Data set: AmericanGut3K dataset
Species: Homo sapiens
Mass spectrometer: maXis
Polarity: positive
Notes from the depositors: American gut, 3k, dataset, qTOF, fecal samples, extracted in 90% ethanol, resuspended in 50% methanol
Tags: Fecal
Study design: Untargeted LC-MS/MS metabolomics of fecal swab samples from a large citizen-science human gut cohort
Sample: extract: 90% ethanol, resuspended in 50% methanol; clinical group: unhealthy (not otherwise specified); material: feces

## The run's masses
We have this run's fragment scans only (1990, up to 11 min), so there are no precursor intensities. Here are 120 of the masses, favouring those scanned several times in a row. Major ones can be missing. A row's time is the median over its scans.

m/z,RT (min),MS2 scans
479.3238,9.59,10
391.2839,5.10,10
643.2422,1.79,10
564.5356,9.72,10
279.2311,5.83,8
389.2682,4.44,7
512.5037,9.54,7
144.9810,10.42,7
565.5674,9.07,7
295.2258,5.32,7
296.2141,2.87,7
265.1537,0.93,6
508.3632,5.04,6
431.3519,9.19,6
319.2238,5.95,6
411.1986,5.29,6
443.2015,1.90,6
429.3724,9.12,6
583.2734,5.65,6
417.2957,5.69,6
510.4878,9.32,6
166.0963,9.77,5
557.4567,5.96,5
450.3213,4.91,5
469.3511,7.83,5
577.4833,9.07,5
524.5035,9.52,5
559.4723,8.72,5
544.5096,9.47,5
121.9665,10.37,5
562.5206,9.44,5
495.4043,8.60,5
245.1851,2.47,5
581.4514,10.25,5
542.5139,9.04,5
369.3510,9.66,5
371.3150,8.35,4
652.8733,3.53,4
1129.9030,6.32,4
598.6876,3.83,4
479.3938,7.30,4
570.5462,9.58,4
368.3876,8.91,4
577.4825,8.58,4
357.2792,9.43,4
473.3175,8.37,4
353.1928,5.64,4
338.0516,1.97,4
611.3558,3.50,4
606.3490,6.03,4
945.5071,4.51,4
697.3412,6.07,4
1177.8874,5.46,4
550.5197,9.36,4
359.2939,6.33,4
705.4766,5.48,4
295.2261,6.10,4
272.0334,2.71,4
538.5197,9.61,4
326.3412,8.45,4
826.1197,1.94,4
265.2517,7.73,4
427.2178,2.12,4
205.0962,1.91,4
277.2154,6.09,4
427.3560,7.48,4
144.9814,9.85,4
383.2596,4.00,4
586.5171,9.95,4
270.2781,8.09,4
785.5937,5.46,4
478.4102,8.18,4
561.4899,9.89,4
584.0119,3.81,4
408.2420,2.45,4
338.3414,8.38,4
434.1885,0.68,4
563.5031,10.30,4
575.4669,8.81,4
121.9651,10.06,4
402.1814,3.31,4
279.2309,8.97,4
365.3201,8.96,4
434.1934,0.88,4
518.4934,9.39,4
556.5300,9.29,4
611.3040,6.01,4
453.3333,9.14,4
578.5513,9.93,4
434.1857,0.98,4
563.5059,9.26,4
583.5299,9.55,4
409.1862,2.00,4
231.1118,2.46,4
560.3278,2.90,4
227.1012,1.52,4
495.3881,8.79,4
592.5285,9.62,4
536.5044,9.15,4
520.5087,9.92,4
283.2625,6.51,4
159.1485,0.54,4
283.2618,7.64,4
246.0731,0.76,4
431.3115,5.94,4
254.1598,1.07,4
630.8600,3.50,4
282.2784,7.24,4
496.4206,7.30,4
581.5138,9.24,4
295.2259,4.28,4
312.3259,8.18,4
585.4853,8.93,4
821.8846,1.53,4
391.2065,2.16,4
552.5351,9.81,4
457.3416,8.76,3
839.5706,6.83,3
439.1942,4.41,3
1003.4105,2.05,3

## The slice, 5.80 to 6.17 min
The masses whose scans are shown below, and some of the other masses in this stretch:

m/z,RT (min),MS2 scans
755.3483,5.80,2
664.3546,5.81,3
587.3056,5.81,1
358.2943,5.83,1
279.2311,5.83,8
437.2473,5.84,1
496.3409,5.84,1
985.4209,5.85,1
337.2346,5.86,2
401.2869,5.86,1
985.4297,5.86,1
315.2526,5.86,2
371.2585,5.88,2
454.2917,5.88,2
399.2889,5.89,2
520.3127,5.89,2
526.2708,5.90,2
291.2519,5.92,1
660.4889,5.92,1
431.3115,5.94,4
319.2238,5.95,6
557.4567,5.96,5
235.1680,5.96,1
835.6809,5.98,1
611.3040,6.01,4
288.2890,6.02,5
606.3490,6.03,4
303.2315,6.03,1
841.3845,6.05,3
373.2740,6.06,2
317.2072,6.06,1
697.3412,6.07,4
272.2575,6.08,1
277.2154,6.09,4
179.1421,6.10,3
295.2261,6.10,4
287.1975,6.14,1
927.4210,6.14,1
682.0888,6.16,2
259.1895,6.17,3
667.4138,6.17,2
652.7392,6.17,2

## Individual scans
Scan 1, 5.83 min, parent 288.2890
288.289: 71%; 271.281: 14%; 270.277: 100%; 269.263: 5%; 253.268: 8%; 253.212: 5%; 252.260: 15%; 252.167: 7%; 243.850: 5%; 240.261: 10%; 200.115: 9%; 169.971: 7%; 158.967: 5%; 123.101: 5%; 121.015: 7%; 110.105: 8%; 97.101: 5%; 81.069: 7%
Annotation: Assigned product ions: 270.277 C17H36NO+, 97.101 C7H13+, 81.069 C6H9+. Likely formula C17H37NO2 ([M+H]+, ion C17H38NO2+).

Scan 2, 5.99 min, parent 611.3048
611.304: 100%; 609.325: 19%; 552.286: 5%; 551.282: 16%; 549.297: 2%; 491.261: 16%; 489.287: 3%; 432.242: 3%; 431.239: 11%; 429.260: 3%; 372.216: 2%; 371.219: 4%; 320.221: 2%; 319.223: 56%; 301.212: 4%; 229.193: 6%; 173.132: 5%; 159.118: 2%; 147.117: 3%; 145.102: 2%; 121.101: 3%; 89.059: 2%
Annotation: Tentative composition C29H48NaO12+. This scan alone may not settle the call.

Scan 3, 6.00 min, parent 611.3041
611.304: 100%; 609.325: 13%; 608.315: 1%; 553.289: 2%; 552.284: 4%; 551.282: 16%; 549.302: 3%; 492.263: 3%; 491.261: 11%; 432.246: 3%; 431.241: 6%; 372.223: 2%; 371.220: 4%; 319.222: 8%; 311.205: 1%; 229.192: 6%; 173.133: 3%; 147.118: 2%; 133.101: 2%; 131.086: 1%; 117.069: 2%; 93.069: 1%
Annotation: Tentative composition C29H48NaO12+. This scan alone may not settle the call.

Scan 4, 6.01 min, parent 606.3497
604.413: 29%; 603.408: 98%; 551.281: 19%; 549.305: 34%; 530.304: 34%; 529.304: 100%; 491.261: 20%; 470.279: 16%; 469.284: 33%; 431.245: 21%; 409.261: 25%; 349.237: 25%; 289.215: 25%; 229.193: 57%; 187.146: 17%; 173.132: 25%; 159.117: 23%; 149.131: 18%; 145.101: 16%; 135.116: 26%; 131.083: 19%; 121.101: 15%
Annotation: Tentative composition C29H52NO12+. This scan alone may not settle the call.

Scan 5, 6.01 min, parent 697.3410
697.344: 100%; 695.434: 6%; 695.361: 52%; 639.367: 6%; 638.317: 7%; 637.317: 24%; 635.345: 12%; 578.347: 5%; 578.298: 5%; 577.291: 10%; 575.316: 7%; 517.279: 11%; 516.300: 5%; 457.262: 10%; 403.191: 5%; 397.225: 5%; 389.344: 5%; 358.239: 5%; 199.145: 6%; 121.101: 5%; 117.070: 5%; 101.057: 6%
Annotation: Neutral losses: C2H4O2 to 637.317, C6H12O6 to 517.279. Low-mass fragments fit 121.101 C9H13+, 117.070 C9H9+.

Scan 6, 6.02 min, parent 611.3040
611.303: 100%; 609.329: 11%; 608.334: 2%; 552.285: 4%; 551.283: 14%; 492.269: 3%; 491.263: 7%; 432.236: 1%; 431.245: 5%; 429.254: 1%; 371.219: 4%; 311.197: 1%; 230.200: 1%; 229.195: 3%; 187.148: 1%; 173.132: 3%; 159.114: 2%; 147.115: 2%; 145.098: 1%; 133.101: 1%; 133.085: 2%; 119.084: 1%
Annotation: Likely formula C29H48O12 ([M+Na]+, ion C29H48NaO12+). This scan alone may not settle the call.

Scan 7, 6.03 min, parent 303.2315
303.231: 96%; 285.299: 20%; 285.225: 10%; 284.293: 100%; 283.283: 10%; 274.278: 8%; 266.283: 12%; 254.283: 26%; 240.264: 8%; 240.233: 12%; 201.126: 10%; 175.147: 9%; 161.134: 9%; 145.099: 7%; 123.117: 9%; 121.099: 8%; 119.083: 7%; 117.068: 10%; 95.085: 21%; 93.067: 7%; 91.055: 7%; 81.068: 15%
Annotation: Assigned ions: 201.126 C14H17O+, 175.147 C13H19+, 123.117 C9H15+, 117.068 C9H9+, 95.085 C7H11+, 81.068 C6H9+. Composition C20H31O2+; not identified further.

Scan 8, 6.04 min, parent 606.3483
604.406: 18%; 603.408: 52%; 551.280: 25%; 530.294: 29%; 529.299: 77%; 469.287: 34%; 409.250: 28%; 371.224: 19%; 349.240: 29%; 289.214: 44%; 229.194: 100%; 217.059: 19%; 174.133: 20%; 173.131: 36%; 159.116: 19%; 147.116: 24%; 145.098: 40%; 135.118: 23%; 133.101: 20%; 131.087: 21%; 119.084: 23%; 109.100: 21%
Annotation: Appears at about the same time as scan 6, and together they fit one molecule, C29H48O12, as [M+Na]+ there and [M+NH4]+ here. The ion is then C29H52NO12+.

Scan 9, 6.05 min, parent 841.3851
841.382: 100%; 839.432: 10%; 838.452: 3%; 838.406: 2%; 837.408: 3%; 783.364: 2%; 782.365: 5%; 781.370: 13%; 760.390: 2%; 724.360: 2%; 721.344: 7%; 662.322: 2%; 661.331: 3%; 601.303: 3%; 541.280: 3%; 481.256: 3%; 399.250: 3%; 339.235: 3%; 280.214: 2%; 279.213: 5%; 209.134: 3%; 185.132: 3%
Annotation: Tentative composition C41H54N8NaO10+. This scan alone may not settle the call.

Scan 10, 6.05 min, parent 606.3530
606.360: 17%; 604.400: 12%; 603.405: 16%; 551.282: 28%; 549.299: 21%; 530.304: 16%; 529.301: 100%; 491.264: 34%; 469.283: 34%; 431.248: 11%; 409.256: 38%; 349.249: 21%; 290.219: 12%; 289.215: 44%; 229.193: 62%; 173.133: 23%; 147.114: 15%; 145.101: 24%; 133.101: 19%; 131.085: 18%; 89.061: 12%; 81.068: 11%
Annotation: Appears at about the same time as scan 6, and the two masses fit one molecule, C29H48O12, as [M+Na]+ there and [M+NH4]+ here. Going by this scan only: Low-mass fragments fit 145.101 C11H13+, 133.101 C10H13+, 131.085 C10H11+.

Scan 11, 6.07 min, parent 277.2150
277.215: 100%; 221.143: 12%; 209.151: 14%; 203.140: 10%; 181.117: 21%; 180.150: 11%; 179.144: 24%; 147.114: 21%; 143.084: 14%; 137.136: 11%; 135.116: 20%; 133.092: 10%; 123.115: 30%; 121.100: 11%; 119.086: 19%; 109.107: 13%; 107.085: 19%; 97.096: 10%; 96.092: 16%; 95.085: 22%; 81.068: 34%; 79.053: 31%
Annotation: Peaks explained: 123.115 C9H15+, 79.053 C6H7+. Composition C18H29O2+; not identified further.

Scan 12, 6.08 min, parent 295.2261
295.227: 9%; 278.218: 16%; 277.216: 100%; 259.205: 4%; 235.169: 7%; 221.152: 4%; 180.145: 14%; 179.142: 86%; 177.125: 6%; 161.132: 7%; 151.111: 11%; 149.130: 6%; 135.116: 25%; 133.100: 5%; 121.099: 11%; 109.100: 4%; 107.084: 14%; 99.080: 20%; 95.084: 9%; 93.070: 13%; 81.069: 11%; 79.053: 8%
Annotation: Assigned ions: 277.216 C18H29O2+, 179.142 C12H19O+, 135.116 C10H15+, 107.084 C8H11+, 99.080 C6H11O+, 93.070 C7H9+. Lipid FA 18:3;O (C18H30O3, [M+H]+), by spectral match. The places of the oxygens and of any double bond are not determined.

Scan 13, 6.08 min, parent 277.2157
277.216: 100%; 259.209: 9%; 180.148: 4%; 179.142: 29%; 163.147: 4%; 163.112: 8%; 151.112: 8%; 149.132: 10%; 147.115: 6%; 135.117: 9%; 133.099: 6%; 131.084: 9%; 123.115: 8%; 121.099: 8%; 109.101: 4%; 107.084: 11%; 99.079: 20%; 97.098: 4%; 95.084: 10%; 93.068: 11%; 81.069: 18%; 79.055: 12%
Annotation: Elutes with scan 12, and together they fit one molecule, C18H30O3, as [M+H]+ there and [M+H-H2O]+ here. The ion is then C18H29O2+.

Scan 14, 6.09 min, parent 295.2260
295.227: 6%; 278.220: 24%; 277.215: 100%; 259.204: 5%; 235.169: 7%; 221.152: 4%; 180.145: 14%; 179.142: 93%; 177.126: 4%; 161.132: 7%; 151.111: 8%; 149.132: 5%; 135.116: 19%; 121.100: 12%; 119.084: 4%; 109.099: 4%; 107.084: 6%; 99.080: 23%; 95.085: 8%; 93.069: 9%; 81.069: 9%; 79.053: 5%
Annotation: Lipid FA 18:3;O (C18H30O3, [M+H]+), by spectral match.

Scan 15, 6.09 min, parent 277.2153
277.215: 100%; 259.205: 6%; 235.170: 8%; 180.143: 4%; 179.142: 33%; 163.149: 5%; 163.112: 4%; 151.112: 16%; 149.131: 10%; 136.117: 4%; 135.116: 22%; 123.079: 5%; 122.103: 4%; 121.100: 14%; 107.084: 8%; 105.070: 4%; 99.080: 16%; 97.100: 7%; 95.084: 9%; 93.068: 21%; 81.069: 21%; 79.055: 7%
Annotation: Comes out with scan 12, and the two masses fit one molecule, C18H30O3, as [M+H]+ there and [M+H-H2O]+ here. The ion is then C18H29O2+.

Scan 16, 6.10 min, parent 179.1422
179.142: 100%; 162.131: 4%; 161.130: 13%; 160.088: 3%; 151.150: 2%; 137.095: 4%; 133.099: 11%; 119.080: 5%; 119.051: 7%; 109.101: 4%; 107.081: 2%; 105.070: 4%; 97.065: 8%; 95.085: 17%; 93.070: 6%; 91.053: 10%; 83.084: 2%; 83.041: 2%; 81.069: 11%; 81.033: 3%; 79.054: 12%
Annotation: Composition C12H19O+; not identified further. This scan alone may not settle the call.
Possible structures for C12H18O [M+H]+ (probability): 6% Bicyclo[4.3.0]nonan-2-one, 8-isopropylidene-, CC(C)=C1CC2CCCC(=O)C2C1 | 3% 3-[(5R)-5-prop-1-en-2-ylcyclohexen-1-yl]propanal, C=C(C)C1CCC=C(CCC=O)C1 | 3% 2-(2-methyl-5-prop-1-en-2-ylcyclohex-2-en-1-yl)acetaldehyde, C=C(C)C1CC=C(C)C(CC=O)C1 | 88% other

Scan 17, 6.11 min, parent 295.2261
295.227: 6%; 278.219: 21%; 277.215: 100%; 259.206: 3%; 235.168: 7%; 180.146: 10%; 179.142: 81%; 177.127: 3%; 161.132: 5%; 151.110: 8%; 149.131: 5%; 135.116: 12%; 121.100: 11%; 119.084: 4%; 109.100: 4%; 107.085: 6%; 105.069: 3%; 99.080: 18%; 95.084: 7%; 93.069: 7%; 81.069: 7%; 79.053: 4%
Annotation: The precursor loses H2O (water) to 277.215. Lipid FA 18:3;O (C18H30O3, [M+H]+), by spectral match. The places of the oxygens and of any double bond are not determined.

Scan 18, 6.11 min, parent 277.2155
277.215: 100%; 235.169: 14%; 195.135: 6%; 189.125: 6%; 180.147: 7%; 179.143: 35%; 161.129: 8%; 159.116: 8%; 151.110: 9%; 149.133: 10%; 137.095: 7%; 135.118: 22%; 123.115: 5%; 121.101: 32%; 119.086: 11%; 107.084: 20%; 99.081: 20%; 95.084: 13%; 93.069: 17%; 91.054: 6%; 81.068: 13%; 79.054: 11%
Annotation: Comes out with scan 12, and the two masses fit one molecule, C18H30O3, as [M+H]+ there and [M+H-H2O]+ here. The ion is then C18H29O2+.

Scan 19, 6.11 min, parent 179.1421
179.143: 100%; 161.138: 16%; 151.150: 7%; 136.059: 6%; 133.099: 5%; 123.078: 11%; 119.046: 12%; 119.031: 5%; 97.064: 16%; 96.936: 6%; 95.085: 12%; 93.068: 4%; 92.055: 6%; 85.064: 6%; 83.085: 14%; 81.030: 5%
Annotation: Peaks explained: 97.064 C6H9O+, 95.085 C7H11+, 83.085 C6H11+. Tentative composition C12H19O+. Possibly formed in the source.

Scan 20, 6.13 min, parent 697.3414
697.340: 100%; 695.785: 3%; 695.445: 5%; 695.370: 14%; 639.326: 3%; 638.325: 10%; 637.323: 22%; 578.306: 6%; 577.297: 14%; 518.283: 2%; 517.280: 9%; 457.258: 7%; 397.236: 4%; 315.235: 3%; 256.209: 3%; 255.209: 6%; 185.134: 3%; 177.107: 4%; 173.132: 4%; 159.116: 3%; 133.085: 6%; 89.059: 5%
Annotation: Tentative composition C33H54NaO14+. This scan alone may not settle the call.

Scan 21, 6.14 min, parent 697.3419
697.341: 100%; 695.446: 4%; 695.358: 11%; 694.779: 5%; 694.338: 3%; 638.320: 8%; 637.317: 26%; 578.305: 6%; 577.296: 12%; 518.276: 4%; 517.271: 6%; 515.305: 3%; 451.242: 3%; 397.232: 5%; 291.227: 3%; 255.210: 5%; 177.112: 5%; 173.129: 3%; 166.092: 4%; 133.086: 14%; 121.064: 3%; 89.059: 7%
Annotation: Tentative composition C33H54NaO14+. This scan alone may not settle the call.

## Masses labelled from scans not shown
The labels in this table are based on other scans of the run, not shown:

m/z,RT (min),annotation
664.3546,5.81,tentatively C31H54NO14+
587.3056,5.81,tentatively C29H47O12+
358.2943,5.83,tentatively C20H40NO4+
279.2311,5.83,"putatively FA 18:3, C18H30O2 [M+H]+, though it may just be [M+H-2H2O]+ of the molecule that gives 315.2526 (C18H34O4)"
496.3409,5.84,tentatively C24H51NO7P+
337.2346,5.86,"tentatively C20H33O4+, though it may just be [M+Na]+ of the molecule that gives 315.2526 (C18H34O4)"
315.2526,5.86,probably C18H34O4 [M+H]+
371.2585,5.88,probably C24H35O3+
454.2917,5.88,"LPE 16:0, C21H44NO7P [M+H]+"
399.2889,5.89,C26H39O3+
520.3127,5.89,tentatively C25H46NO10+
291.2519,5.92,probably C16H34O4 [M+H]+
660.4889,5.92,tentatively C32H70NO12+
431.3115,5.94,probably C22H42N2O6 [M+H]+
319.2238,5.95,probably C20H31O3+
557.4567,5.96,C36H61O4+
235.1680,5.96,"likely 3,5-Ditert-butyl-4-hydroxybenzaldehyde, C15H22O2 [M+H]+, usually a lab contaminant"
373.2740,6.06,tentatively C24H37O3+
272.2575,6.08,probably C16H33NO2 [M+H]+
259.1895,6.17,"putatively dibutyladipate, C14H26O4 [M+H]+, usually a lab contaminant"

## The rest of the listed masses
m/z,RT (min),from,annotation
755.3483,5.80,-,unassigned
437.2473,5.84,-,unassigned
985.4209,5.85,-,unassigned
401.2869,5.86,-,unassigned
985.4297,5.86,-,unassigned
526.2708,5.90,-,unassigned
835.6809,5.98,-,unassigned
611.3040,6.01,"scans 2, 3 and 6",probably C29H48O12 [M+Na]+
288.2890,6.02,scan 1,probably C17H37NO2 [M+H]+
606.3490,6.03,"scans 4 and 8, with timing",probably [M+NH4]+ of the molecule that gives 611.3040 (C29H48O12)
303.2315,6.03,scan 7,probably C20H31O2+
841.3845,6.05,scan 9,tentatively C41H54N8NaO10+
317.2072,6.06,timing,probably [M+Na]+ of the molecule that gives 295.2261 (putatively FA 18:3;O)
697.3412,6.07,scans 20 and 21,tentatively C33H54NaO14+
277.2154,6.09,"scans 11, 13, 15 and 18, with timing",probably [M+H-H2O]+ of the molecule that gives 295.2261 (putatively FA 18:3;O)
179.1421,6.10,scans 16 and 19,probably C12H19O+
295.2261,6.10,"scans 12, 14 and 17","putatively FA 18:3;O, C18H30O3 [M+H]+"
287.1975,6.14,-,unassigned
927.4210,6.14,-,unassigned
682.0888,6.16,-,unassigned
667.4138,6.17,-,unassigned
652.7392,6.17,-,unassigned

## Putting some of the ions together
- At 6.01 min, 2 masses probably come from one molecule, C29H48O12: 611.3040 [M+Na]+ and 606.3490 [M+NH4]+.
- At 6.10 min, 3 masses probably come from one molecule, putatively FA 18:3;O (C18H30O3): 295.2261 [M+H]+, 317.2072 [M+Na]+ and 277.2154 [M+H-H2O]+.